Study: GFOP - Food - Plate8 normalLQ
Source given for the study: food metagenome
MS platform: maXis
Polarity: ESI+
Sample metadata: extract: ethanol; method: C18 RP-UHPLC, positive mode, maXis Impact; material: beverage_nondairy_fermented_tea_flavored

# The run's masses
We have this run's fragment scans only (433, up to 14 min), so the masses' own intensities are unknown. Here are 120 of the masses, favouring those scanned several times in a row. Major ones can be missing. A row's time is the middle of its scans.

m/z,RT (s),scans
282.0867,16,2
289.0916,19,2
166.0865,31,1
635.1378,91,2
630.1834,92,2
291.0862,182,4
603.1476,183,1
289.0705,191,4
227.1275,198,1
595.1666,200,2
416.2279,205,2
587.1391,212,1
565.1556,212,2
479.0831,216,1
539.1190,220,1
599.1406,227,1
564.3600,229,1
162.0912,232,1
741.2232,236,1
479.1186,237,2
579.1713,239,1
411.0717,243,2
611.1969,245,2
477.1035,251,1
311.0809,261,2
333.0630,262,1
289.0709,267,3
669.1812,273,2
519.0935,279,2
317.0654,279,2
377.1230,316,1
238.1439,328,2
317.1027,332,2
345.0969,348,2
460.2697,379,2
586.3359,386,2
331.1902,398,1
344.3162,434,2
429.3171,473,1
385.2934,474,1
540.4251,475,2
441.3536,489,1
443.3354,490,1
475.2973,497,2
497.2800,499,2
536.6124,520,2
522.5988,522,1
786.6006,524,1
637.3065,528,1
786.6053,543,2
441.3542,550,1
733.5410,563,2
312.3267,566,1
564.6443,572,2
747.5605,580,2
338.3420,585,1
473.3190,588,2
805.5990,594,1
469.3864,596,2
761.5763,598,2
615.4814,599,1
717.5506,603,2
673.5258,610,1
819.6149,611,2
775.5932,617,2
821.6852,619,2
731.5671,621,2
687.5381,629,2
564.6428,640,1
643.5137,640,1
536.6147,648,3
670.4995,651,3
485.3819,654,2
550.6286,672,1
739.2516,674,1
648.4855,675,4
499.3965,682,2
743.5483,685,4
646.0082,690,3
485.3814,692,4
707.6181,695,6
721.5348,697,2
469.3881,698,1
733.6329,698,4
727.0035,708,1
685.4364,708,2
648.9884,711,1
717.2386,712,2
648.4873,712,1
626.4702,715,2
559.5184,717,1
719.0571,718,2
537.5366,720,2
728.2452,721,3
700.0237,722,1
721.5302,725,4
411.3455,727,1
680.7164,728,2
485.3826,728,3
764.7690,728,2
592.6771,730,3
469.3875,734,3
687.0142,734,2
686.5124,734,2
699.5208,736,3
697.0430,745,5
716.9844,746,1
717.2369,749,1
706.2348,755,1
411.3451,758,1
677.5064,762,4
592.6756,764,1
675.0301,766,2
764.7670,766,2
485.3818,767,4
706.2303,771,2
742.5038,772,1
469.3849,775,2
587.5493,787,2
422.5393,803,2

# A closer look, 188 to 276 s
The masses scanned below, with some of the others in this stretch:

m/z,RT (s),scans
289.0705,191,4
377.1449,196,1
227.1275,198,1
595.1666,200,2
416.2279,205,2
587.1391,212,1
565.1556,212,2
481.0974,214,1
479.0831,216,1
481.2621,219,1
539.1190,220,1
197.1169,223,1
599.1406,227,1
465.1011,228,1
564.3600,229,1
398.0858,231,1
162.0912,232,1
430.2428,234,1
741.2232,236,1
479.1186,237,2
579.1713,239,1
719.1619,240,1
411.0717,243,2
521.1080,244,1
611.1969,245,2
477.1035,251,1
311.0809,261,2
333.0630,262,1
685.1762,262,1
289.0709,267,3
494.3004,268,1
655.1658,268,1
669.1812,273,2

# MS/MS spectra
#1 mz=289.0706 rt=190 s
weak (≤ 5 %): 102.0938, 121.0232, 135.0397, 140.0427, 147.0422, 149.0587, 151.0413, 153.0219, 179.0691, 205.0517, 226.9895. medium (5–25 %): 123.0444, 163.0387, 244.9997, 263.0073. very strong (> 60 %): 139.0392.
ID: Fragments with one fitting formula: 139.0392 C7H7O3+, 123.0444 C7H7O2+.

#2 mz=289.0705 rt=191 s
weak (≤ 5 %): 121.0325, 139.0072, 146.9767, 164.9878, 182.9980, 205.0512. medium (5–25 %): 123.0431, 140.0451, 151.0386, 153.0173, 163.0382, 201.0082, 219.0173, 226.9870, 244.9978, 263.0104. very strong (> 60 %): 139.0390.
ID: Best ion formula, uncertain: C15H13O6+. This spectrum alone may not be enough to confirm it.
Peak formulas, by exact mass:
  123.0431: C7H7O2+
  139.0390: C7H7O3+
  151.0386: C8H7O3+
  153.0173: C7H5O4+
  163.0382: C9H7O3+

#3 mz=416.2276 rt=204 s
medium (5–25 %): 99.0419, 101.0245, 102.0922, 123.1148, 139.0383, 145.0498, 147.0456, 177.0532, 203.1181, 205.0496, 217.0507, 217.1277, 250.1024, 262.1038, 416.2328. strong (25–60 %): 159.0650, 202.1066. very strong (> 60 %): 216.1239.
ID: C20H34NO8+; most likely C20H33NO8 as [M+H]+. No structure assigned. A better scan would help confirm this.
Peak formulas, by exact mass:
  102.0922: C5H12NO+
  139.0383: C7H7O3+
  145.0498: C6H9O4+
  159.0650: C7H11O4+
  202.1066: C9H16NO4+
  205.0496: C11H9O4+
  216.1239: C10H18NO4+
  416.2328: C20H34NO8+ (precursor)
Structure candidates for C20H33NO8 [M+H]+, most likely first:
  COC(=O)CCC(=O)OCCN1C(C)(C)CC(OC(=O)CCC(=O)O)CC1(C)C (in silico) (10%)
  other (90%)

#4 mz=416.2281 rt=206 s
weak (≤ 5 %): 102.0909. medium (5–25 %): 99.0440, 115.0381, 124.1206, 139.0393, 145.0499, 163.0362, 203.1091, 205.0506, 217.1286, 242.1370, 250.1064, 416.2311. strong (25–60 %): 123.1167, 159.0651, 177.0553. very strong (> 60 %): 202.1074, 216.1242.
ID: C20H34NO8+; most likely C20H33NO8 as [M+H]+. No structure assigned.
Peak formulas, by exact mass:
  99.0440: C5H7O2+
  102.0909: C5H12NO+
  115.0381: C5H7O3+
  123.1167: C9H15+
  139.0393: C7H7O3+
  145.0499: C6H9O4+
  159.0651: C7H11O4+
  177.0553: C10H9O3+
  202.1074: C9H16NO4+
  416.2311: C20H34NO8+ (precursor)
Structure candidates for C20H33NO8 [M+H]+, most likely first:
  COC(=O)CCC(=O)OCCN1C(C)(C)CC(OC(=O)CCC(=O)O)CC1(C)C (in silico) (17%)
  other (83%)

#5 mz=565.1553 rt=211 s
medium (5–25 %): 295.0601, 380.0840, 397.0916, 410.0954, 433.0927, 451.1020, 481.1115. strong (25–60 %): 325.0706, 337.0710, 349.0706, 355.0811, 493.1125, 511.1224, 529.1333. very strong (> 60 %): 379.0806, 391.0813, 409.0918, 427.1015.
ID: The ion is C26H29O14+. Likely class: Flavonoids.
Peak formulas, by exact mass:
  295.0601: C17H11O5+
  325.0706: C18H13O6+
  337.0710: C19H13O6+
  355.0811: C19H15O7+
  397.0916: C21H17O8+
  427.1015: C22H19O9+
  433.0927: C24H17O8+
  451.1020: C24H19O9+
  481.1115: C25H21O10+
  493.1125: C26H21O10+
  511.1224: C26H23O11+ (loss of 3 H2O)
  529.1333: C26H25O12+ (loss of 2 H2O)

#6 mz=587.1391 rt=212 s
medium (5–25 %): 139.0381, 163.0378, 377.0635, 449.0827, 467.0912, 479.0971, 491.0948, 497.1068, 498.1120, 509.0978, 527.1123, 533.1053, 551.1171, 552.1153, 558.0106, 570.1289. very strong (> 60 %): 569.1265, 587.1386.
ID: [M+Na]+ of C26H28O14; probably Schaftoside, O=c1cc(-c2ccc(O)cc2)oc2c(C3OCC(O)C(O)C3O)c(O)c(C3OC(CO)C(O)C(O)C3O)c(O)c12 or a near isomer. Likely class: Flavonoids.
Peak formulas, by exact mass:
  139.0381: C7H7O3+
  377.0635: C19H14NaO7+
  449.0827: C22H18NaO9+
  569.1265: C26H26NaO13+ (loss of H2O)
  587.1386: C26H28NaO14+ (precursor)
Structure candidates for C26H28O14 [M+Na]+, most likely first:
  Schaftoside, O=c1cc(-c2ccc(O)cc2)oc2c(C3OCC(O)C(O)C3O)c(O)c(C3OC(CO)C(O)C(O)C3O)c(O)c12 (37%)
  Isoschaftoside, O=c1cc(-c2ccc(O)cc2)oc2c(C3OC(CO)C(O)C(O)C3O)c(O)c(C3OCC(O)C(O)C3O)c(O)c12 (15%)
  Apigenin 6-C-glucoside 8-C-arabinoside, O=c1cc(-c2ccc(O)cc2)oc2c(C3OC(CO)C(O)C3O)c(O)c(C3OC(CO)C(O)C(O)C3O)c(O)c12 (11%)
  COc1ccc(-c2cc(=O)c3c(O)c(C4OCC(O)C(O)C4O)c(O)c(C4OCC(O)C(O)C4O)c3o2)cc1O (5%)
  O=c1cc(-c2ccc(O)cc2)oc2c(C3OC(CO)C(O)C(O)C3O)c(O)c(C3OC(CO)C(O)C3O)c(O)c12 (3%)
  other (29%)

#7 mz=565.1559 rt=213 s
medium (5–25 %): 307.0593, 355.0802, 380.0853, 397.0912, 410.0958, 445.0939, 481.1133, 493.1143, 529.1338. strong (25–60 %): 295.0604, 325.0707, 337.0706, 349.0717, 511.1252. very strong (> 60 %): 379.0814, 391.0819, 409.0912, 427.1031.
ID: Comes out with scan 6, and together they fit one molecule, C26H28O14, as [M+Na]+ there and [M+H]+ here. That would make the ion C26H29O14+.
Peak formulas, by exact mass:
  295.0604: C17H11O5+
  307.0593: C18H11O5+
  325.0707: C18H13O6+
  337.0706: C19H13O6+
  355.0802: C19H15O7+
  397.0912: C21H17O8+
  427.1031: C22H19O9+
  481.1133: C25H21O10+
  493.1143: C26H21O10+
  511.1252: C26H23O11+ (loss of 3 H2O)
  529.1338: C26H25O12+ (loss of 2 H2O)

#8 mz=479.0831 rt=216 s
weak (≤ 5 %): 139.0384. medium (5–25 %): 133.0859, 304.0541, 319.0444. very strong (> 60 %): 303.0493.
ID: Tentatively Quercetin-3-O-glucuronide, O=C(O)C1OC(Oc2c(-c3ccc(O)c(O)c3)oc3cc(O)cc(O)c3c2=O)C(O)C(O)C1O or a related isomer (C21H18O13, [M+H]+). Likely class: Flavonoids.
Peak formulas, by exact mass:
  303.0493: C15H11O7+
  319.0444: C15H11O8+

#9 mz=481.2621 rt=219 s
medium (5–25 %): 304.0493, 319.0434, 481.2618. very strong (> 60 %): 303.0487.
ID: The ion is C20H42NaO11+. This ion alone may not settle the call. Some main peaks are unassigned, so the spectrum may be mixed.

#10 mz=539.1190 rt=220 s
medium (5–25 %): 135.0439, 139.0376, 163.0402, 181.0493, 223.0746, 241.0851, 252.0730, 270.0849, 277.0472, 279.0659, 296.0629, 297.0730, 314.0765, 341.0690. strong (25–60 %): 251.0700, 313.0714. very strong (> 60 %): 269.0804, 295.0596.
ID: C27H23O12+; most likely C27H22O12 as [M+H]+. No structure assigned.
Peak formulas, by exact mass:
  135.0439: C8H7O2+
  181.0493: C9H9O4+
  223.0746: C15H11O2+
  241.0851: C15H13O3+
  251.0700: C16H11O3+
  269.0804: C16H13O4+
  279.0659: C17H11O4+
  295.0596: C17H11O5+
  313.0714: C17H13O6+
Structure candidates for C27H22O12 [M+H]+, most likely first:
  O=C(OC(Cc1ccc(O)c(O)c1)C(=O)O)C1=Cc2cc(O)c(O)cc2C(c2ccc(O)c(O)c2)C1C(=O)O (8%)
  O=C(O)C=Cc1ccc(O)c2c1C(C(=O)OC(Cc1ccc(O)c(O)c1)C(=O)O)C(c1ccc(O)c(O)c1)O2 (6%)
  Lithospermic acid, O=C(C=Cc1ccc(O)c2c1C(C(=O)O)C(c1ccc(O)c(O)c1)O2)OC(Cc1ccc(O)c(O)c1)C(=O)O (4%)
  other (82%)

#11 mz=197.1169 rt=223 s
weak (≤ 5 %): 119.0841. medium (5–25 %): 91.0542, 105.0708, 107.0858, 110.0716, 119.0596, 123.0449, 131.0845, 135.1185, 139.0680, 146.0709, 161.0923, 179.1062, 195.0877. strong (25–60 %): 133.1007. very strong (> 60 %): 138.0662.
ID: Best ion formula, uncertain: C11H17O3+. This spectrum alone may not be enough to confirm it.

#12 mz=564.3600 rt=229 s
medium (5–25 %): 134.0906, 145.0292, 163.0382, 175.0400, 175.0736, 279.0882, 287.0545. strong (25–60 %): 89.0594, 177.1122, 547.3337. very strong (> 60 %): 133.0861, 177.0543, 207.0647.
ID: [M+NH4]+ of C24H50O13; best candidate, uncertain: dodecaethylene glycol, OCCOCCOCCOCCOCCOCCOCCOCCOCCOCCOCCOCCO.
Peak formulas, by exact mass:
  89.0594: C4H9O2+
  133.0861: C6H13O3+
  145.0292: C9H5O2+
  163.0382: C9H7O3+
  177.0543: C10H9O3+
  177.1122: C8H17O4+
  207.0647: C11H11O4+
  547.3337: C24H51O13+ (loss of NH3)
Structure candidates for C24H50O13 [M+NH4]+, most likely first:
  dodecaethylene glycol, OCCOCCOCCOCCOCCOCCOCCOCCOCCOCCOCCOCCO (70%)
  other (30%)

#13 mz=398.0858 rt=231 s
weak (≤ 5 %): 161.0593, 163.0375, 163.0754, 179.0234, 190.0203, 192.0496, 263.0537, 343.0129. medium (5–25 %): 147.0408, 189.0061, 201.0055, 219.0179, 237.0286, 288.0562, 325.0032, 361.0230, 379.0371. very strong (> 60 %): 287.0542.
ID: Not annotated.

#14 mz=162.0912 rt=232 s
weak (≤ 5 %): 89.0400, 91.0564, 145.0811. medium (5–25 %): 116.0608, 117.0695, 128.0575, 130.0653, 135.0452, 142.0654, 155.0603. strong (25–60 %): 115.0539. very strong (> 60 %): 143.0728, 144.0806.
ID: Likely Indole-3-ethanol, OCCc1c[nH]c2ccccc12 (C10H11NO, [M+H]+). Likely class: Indoles and derivatives.
Peak formulas, by exact mass:
  115.0539: C9H7+ (loss of CH5NO)
  117.0695: C9H9+ (loss of CH3NO)
  130.0653: C9H8N+ indolylmethyl (quinolinium)
  143.0728: C10H9N+•
  144.0806: C10H10N+ (loss of H2O)
Structure candidates for C10H11NO [M+H]+, most likely first:
  Indole-3-ethanol, OCCc1c[nH]c2ccccc12 (76%)
  other (24%)

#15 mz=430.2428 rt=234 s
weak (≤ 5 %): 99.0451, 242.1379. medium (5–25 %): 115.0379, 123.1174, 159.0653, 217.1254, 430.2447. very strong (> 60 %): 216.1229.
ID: Likely COC(=O)CCC(=O)OCCN1C(C)(C)CC(OC(=O)CCC(=O)OC)CC1(C)C (C21H35NO8, [M+H]+). Likely class: Carboxylic acids and derivatives.
Peak formulas, by exact mass:
  123.1174: C9H15+
  159.0653: C7H11O4+
  216.1229: C10H18NO4+
  430.2447: C21H36NO8+ (precursor)
Structure candidates for C21H35NO8 [M+H]+, most likely first:
  COC(=O)CCC(=O)OCCN1C(C)(C)CC(OC(=O)CCC(=O)OC)CC1(C)C (78%)
  other (22%)

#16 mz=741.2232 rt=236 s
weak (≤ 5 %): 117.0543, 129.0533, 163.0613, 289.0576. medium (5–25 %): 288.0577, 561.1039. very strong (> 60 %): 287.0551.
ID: C33H41O19+; most likely C33H40O19 as [M+H]+. No structure assigned. Likely class: Flavonoids.
Peak formulas, by exact mass:
  287.0551: C15H11O6+
Structure candidates for C33H40O19 [M+H]+, most likely first:
  Kaempferol-3-Glucoside-2''-Rhamnoside-7-Rhamnoside, CC1OC(Oc2cc(O)c3c(=O)c(OC4OC(CO)C(O)C(O)C4OC4OC(C)C(O)C(O)C4O)c(-c4ccc(O)cc4)oc3c2)C(O)C(O)C1O (16%)
  CC1OC(Oc2cc(O)c3c(=O)c(OC4OC(C)C(O)C(O)C4OC4OC(CO)C(O)C(O)C4O)c(-c4ccc(O)cc4)oc3c2)C(O)C(O)C1O (10%)
  CC1OC(Oc2c(-c3ccc(O)cc3)oc3cc(OC4OC(CO)C(O)C(O)C4OC4OC(C)C(O)C(O)C4O)cc(O)c3c2=O)C(O)C(O)C1O (9%)
  CC1OC(Oc2cc(O)c3c(=O)c(OC4OC(C)C(OC5OC(CO)C(O)C(O)C5O)C(O)C4O)c(-c4ccc(O)cc4)oc3c2)C(O)C(O)C1O (8%)
  other (57%)

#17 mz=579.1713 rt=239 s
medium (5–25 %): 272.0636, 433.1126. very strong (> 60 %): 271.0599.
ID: Tentatively Isorhoifolin, CC1OC(OCC2OC(Oc3cc(O)c4c(=O)cc(-c5ccc(O)cc5)oc4c3)C(O)C(O)C2O)C(O)C(O)C1O or a related isomer (C27H30O14, [M+H]+).
Peak formulas, by exact mass:
  271.0599: C15H11O5+
  433.1126: C21H21O10+

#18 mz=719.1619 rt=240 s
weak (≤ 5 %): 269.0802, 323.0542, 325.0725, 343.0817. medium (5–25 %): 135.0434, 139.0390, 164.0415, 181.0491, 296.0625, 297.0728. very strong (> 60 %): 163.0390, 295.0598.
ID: Best ion formula, uncertain: C36H31O16+.
Peak formulas, by exact mass:
  135.0434: C8H7O2+
  139.0390: C7H7O3+
  163.0390: C9H7O3+
  181.0491: C9H9O4+
  269.0802: C16H13O4+
  295.0598: C17H11O5+
Structure candidates for C36H30O16 [M+H]+, most likely first:
  Rabdosiin, O=C(OC(Cc1ccc(O)c(O)c1)C(=O)O)C1=Cc2cc(O)c(O)cc2C(c2ccc(O)c(O)c2)C1C(=O)OC(Cc1ccc(O)c(O)c1)C(=O)O (17%)
  Salvianolic acid B, O=C(C=Cc1ccc(O)c2c1C(C(=O)OC(Cc1ccc(O)c(O)c1)C(=O)O)C(c1ccc(O)c(O)c1)O2)OC(Cc1ccc(O)c(O)c1)C(=O)O (4%)
  O=C(OC(Cc1ccc(O)c(O)c1)C(=O)O)C1=Cc2ccc(O)c(O)c2C(c2ccc(O)c(O)c2)C1C(=O)OC(Cc1ccc(O)c(O)c1)C(=O)O (3%)
  other (76%)

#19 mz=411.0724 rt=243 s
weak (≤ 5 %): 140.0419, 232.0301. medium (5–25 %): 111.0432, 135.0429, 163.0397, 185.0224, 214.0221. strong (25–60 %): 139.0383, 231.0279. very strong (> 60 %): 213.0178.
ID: Best ion formula, uncertain: C21H15O9+.
Peak formulas, by exact mass:
  111.0432: C6H7O2+
  139.0383: C7H7O3+
  163.0397: C9H7O3+
  231.0279: C12H7O5+

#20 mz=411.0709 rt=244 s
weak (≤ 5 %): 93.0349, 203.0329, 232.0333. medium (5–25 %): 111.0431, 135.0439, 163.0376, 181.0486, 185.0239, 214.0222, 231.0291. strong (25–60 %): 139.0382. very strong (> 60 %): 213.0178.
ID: Best ion formula, uncertain: C21H15O9+.
Peak formulas, by exact mass:
  111.0431: C6H7O2+
  135.0439: C8H7O2+
  139.0382: C7H7O3+
  181.0486: C9H9O4+
  203.0329: C11H7O4+
  231.0291: C12H7O5+

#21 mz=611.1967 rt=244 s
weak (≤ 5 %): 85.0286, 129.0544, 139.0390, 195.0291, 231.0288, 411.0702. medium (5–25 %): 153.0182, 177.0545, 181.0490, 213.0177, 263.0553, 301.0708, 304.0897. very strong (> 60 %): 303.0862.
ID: Tentatively Hesperidin, COc1ccc(C2CC(=O)c3c(O)cc(OC4OC(COC5OC(C)C(O)C(O)C5O)C(O)C(O)C4O)cc3O2)cc1O or a related isomer (C28H34O15, [M+H]+). Likely class: Flavonoids.
Peak formulas, by exact mass:
  85.0286: C4H5O2+
  129.0544: C6H9O3+
  139.0390: C7H7O3+
  153.0182: C7H5O4+
  177.0545: C10H9O3+
  181.0490: C9H9O4+
  195.0291: C9H7O5+
  263.0553: C13H11O6+
  301.0708: C16H13O6+
  303.0862: C16H15O6+

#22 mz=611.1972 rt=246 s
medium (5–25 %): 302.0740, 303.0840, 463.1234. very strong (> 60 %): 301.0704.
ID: [M+H]+ of C28H34O15; probably Hesperidin, COc1ccc(C2CC(=O)c3c(O)cc(OC4OC(COC5OC(C)C(O)C(O)C5O)C(O)C(O)C4O)cc3O2)cc1O or a near isomer. Likely class: Flavonoids.
Peak formulas, by exact mass:
  301.0704: C16H13O6+
  463.1234: C22H23O11+
Structure candidates for C28H34O15 [M+H]+, most likely first:
  Hesperidin, COc1ccc(C2CC(=O)c3c(O)cc(OC4OC(COC5OC(C)C(O)C(O)C5O)C(O)C(O)C4O)cc3O2)cc1O (42%)
  Neohesperidin, COc1ccc(C2CC(=O)c3c(O)cc(OC4OC(CO)C(O)C(O)C4OC4OC(C)C(O)C(O)C4O)cc3O2)cc1O (11%)
  other (47%)

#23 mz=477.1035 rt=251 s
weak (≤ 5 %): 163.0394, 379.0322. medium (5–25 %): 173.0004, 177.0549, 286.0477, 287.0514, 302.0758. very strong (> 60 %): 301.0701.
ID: Tentatively Chrysoeriol glucuronide, COc1cc(-c2cc(=O)c3c(O)cc(OC4OC(C(=O)O)C(O)C(O)C4O)cc3o2)ccc1O or a related isomer (C22H20O12, [M+H]+). Likely class: Flavonoids.
Peak formulas, by exact mass:
  163.0394: C9H7O3+
  177.0549: C10H9O3+
  286.0477: C15H10O6+•
  301.0701: C16H13O6+
Structure candidates for C22H20O12 [M+H]+, most likely first:
  Chrysoeriol glucuronide, COc1cc(-c2cc(=O)c3c(O)cc(OC4OC(C(=O)O)C(O)C(O)C4O)cc3o2)ccc1O (26%)
  Diosmetin 7-glucuronide, COc1ccc(-c2cc(=O)c3c(O)cc(OC4OC(C(=O)O)C(O)C(O)C4O)cc3o2)cc1O (17%)
  other (57%)

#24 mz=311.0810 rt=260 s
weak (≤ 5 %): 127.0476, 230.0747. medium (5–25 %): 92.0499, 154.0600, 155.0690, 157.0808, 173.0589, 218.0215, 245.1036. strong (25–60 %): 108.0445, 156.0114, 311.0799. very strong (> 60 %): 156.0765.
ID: Likely Sulfadimethoxine, COc1cc(NS(=O)(=O)c2ccc(N)cc2)nc(OC)n1 (C12H14N4O4S, [M+H]+). Likely class: Benzene and substituted derivatives.
Peak formulas, by exact mass:
  92.0499: C6H6N+
  108.0445: C6H6NO+
  156.0114: C6H6NO2S+
  156.0765: C6H10N3O2+
  245.1036: C12H13N4O2+ (loss of H2O2S)
  311.0799: C12H15N4O4S+ (precursor)
Structure candidates for C12H14N4O4S [M+H]+, most likely first:
  Sulfadimethoxine, COc1cc(NS(=O)(=O)c2ccc(N)cc2)nc(OC)n1 (79%)
  sulphamoprine, COc1cc(OC)nc(NS(=O)(=O)c2ccc(N)cc2)n1 (9%)
  Sulfadoxine, COc1ncnc(NS(=O)(=O)c2ccc(N)cc2)c1OC (5%)
  other (7%)

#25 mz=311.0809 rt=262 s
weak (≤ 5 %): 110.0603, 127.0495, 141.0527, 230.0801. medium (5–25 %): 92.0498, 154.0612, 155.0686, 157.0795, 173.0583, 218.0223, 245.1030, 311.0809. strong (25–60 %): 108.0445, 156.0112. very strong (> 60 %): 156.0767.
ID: Likely Sulfadimethoxine, COc1cc(NS(=O)(=O)c2ccc(N)cc2)nc(OC)n1 (C12H14N4O4S, [M+H]+). Likely class: Benzene and substituted derivatives.
Peak formulas, by exact mass:
  92.0498: C6H6N+
  108.0445: C6H6NO+
  154.0612: C6H8N3O2+
  156.0112: C6H6NO2S+
  156.0767: C6H10N3O2+
  218.0223: C6H8N3O4S+ (loss of C6H7N)
  245.1030: C12H13N4O2+ (loss of H2O2S)
  311.0809: C12H15N4O4S+ (precursor)
Structure candidates for C12H14N4O4S [M+H]+, most likely first:
  Sulfadimethoxine, COc1cc(NS(=O)(=O)c2ccc(N)cc2)nc(OC)n1 (79%)
  sulphamoprine, COc1cc(OC)nc(NS(=O)(=O)c2ccc(N)cc2)n1 (9%)
  Sulfadoxine, COc1ncnc(NS(=O)(=O)c2ccc(N)cc2)c1OC (5%)
  other (7%)

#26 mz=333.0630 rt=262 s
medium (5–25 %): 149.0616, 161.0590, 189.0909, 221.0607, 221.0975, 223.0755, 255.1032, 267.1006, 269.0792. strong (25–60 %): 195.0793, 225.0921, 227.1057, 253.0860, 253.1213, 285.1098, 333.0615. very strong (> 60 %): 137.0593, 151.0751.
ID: Comes out with scan 24, and together they fit one molecule, C12H14N4O4S, as [M+H]+ there and [M+Na]+ here. The ion is then C12H14N4NaO4S+.

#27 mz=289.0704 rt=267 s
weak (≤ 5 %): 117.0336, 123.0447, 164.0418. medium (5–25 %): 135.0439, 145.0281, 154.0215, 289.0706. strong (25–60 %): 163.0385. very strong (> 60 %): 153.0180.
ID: Neutral formula C15H12O6 ([M+H]+); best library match Eriodictyol, SMILES O=C1CC(c2ccc(O)c(O)c2)Oc2cc(O)cc(O)c21. Alternative with the same formula: O=C1c2cc(O)cc(O)c2OCC1c1ccc(O)c(O)c1. Compound class: Phenylpropanoids and polyketides > Flavonoids.
Peak formulas, by exact mass:
  117.0336: C8H5O+
  123.0447: C7H7O2+
  135.0439: C8H7O2+
  145.0281: C9H5O2+
  153.0180: C7H5O4+
  163.0385: C9H7O3+
  289.0706: C15H13O6+ (precursor)

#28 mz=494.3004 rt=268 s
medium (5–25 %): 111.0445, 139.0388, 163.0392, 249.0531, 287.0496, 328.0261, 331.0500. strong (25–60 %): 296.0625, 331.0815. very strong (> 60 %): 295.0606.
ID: Fragments with one fitting formula: 139.0388 C7H7O3+, 111.0445 C6H7O2+.

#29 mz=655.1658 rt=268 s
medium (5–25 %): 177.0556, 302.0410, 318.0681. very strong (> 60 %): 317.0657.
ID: The ion is C32H31O15+. Likely class: Flavonoids.
Peak formulas, by exact mass:
  177.0556: C10H9O3+
  317.0657: C16H13O7+

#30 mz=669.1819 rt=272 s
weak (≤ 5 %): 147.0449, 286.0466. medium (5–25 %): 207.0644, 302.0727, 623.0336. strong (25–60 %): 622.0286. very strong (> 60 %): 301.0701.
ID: C33H33O15+; most likely C33H32O15 as [M+H]+. No structure assigned. Likely class: Flavonoids.
Peak formulas, by exact mass:
  207.0644: C11H11O4+
  301.0701: C16H13O6+
Structure candidates for C33H32O15 [M+H]+, most likely first:
  COc1cc(-c2cc(=O)c3c(O)cc(OC4OC(COC(=O)C=Cc5cc(OC)c(O)c(OC)c5)C(O)C(O)C4O)cc3o2)ccc1O (in silico) (15%)
  COc1cc(C=CC(=O)OCC2OC(Oc3cc4oc(-c5ccc(O)cc5)cc(=O)c4c(O)c3OC)C(O)C(O)C2O)cc(OC)c1O (7%)
  other (78%)

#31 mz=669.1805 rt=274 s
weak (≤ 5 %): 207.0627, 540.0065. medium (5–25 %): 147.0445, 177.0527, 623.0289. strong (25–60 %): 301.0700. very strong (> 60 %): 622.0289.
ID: The ion is C33H33O15+. A better scan would help confirm this. Some main peaks are unassigned, so the spectrum may be mixed.

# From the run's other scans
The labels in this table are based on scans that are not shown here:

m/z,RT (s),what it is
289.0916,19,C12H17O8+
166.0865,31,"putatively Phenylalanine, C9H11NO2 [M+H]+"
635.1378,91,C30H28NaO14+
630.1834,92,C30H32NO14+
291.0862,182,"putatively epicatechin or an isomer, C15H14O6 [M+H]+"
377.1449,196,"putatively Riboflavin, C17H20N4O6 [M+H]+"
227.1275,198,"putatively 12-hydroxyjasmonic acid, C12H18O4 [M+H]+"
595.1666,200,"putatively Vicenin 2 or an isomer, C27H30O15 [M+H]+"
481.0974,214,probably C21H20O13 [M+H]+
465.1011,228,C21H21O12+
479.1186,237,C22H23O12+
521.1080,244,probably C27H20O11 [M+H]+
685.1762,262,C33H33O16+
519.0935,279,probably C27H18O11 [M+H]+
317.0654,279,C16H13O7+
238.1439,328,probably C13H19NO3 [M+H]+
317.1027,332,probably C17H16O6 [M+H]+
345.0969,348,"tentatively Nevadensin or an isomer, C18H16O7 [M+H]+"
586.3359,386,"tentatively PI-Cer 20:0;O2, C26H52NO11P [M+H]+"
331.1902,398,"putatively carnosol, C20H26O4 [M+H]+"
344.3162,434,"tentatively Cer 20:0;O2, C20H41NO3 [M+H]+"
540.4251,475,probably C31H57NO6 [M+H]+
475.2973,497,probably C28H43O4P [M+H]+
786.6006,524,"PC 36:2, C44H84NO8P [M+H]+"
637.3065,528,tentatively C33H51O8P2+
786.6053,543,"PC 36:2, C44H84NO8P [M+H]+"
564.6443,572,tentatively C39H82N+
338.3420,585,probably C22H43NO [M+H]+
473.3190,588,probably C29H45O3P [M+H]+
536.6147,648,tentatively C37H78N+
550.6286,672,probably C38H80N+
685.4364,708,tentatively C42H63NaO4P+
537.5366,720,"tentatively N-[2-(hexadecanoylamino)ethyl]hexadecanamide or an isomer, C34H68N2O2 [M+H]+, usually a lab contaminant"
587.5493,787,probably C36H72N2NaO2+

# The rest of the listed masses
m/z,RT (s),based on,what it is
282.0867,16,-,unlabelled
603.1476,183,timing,probably [2M+Na]+ of the molecule that gives 291.0862 (putatively epicatechin or an isomer)
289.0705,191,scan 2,tentatively C15H13O6+
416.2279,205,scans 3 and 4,probably C20H33NO8 [M+H]+
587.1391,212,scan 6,"likely Schaftoside or an isomer, C26H28O14 [M+Na]+"
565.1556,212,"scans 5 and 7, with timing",probably [M+H]+ of the molecule that gives 587.1391 (likely Schaftoside or an isomer)
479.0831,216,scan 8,"tentatively Quercetin-3-O-glucuronide or an isomer, C21H18O13 [M+H]+"
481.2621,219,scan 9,probably C20H42NaO11+ (the spectrum may be mixed)
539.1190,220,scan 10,probably C27H22O12 [M+H]+
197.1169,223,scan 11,tentatively C11H17O3+
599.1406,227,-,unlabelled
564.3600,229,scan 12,"tentatively dodecaethylene glycol, C24H50O13 [M+NH4]+, usually a lab contaminant"
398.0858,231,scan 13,unlabelled
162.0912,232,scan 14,"likely Indole-3-ethanol, C10H11NO [M+H]+"
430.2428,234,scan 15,"likely COC(=O)CCC(=O)OCCN1C(C)(C)CC(OC(=O)CCC(=O)OC)CC1(C)C, C21H35NO8 [M+H]+, usually a lab contaminant"
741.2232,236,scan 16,probably C33H40O19 [M+H]+
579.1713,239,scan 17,"tentatively Isorhoifolin or an isomer, C27H30O14 [M+H]+"
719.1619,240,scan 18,tentatively C36H31O16+
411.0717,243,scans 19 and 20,tentatively C21H15O9+
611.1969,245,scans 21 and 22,"likely Hesperidin or an isomer, C28H34O15 [M+H]+"
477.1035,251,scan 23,"tentatively Chrysoeriol glucuronide or an isomer, C22H20O12 [M+H]+"
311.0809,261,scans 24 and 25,"likely Sulfadimethoxine, C12H14N4O4S [M+H]+, often an added standard"
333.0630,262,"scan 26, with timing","probably [M+Na]+ of the molecule that gives 311.0809 (likely Sulfadimethoxine), often an added standard"
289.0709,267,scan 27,"putatively Eriodictyol or an isomer, C15H12O6 [M+H]+"
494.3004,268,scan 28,unlabelled
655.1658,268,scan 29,C32H31O15+
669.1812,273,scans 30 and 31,probably C33H32O15 [M+H]+
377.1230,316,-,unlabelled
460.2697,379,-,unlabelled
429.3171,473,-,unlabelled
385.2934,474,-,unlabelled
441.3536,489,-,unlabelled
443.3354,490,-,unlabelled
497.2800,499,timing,probably [M+Na]+ of the molecule that gives 475.2973 (C28H43O4P)
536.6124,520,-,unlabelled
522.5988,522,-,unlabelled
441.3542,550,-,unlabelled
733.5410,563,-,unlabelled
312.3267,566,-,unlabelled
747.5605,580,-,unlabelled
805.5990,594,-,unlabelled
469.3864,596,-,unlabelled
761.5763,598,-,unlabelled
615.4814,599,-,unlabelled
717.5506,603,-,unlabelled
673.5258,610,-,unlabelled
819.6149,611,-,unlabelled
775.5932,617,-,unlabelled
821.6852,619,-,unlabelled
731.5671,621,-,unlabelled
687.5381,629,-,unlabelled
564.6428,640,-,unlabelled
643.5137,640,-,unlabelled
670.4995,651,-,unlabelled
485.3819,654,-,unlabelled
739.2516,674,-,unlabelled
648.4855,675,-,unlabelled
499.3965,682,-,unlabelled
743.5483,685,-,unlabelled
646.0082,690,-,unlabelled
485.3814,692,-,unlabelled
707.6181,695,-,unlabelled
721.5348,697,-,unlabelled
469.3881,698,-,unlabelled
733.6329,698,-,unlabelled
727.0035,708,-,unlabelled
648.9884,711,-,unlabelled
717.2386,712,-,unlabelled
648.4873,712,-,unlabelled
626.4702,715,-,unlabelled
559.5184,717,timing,"probably [M+Na]+ of the molecule that gives 537.5366 (tentatively N-[2-(hexadecanoylamino)ethyl]hexadecanamide or an isomer), usually a lab contaminant"
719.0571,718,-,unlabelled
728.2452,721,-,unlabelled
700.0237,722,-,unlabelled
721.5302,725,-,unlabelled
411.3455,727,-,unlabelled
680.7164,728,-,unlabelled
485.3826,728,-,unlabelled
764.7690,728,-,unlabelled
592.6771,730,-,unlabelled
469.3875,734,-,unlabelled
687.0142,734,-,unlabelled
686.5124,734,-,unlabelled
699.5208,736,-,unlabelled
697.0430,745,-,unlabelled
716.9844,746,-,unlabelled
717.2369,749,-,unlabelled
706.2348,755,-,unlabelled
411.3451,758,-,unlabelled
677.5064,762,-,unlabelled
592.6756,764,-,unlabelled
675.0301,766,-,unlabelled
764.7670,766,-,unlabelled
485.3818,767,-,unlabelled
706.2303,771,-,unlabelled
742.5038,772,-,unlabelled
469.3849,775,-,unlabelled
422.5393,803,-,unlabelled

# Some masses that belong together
- At 182 s, 2 masses probably come from one molecule, putatively epicatechin or an isomer (C15H14O6): 291.0862 [M+H]+ and 603.1476 [2M+Na]+.
- At 212 s, 2 masses probably come from one molecule, likely Schaftoside or an isomer (C26H28O14): 587.1391 [M+Na]+ and 565.1556 [M+H]+.
- At 261 s, 2 masses probably come from one molecule, likely Sulfadimethoxine (C12H14N4O4S), often an added standard: 311.0809 [M+H]+ and 333.0630 [M+Na]+.
- At 497 s, 2 masses probably come from one molecule, C28H43O4P: 475.2973 [M+H]+ and 497.2800 [M+Na]+.
- At 720 s, 2 masses probably come from one molecule, tentatively N-[2-(hexadecanoylamino)ethyl]hexadecanamide or an isomer (C34H68N2O2), usually a lab contaminant: 537.5366 [M+H]+ and 559.5184 [M+Na]+.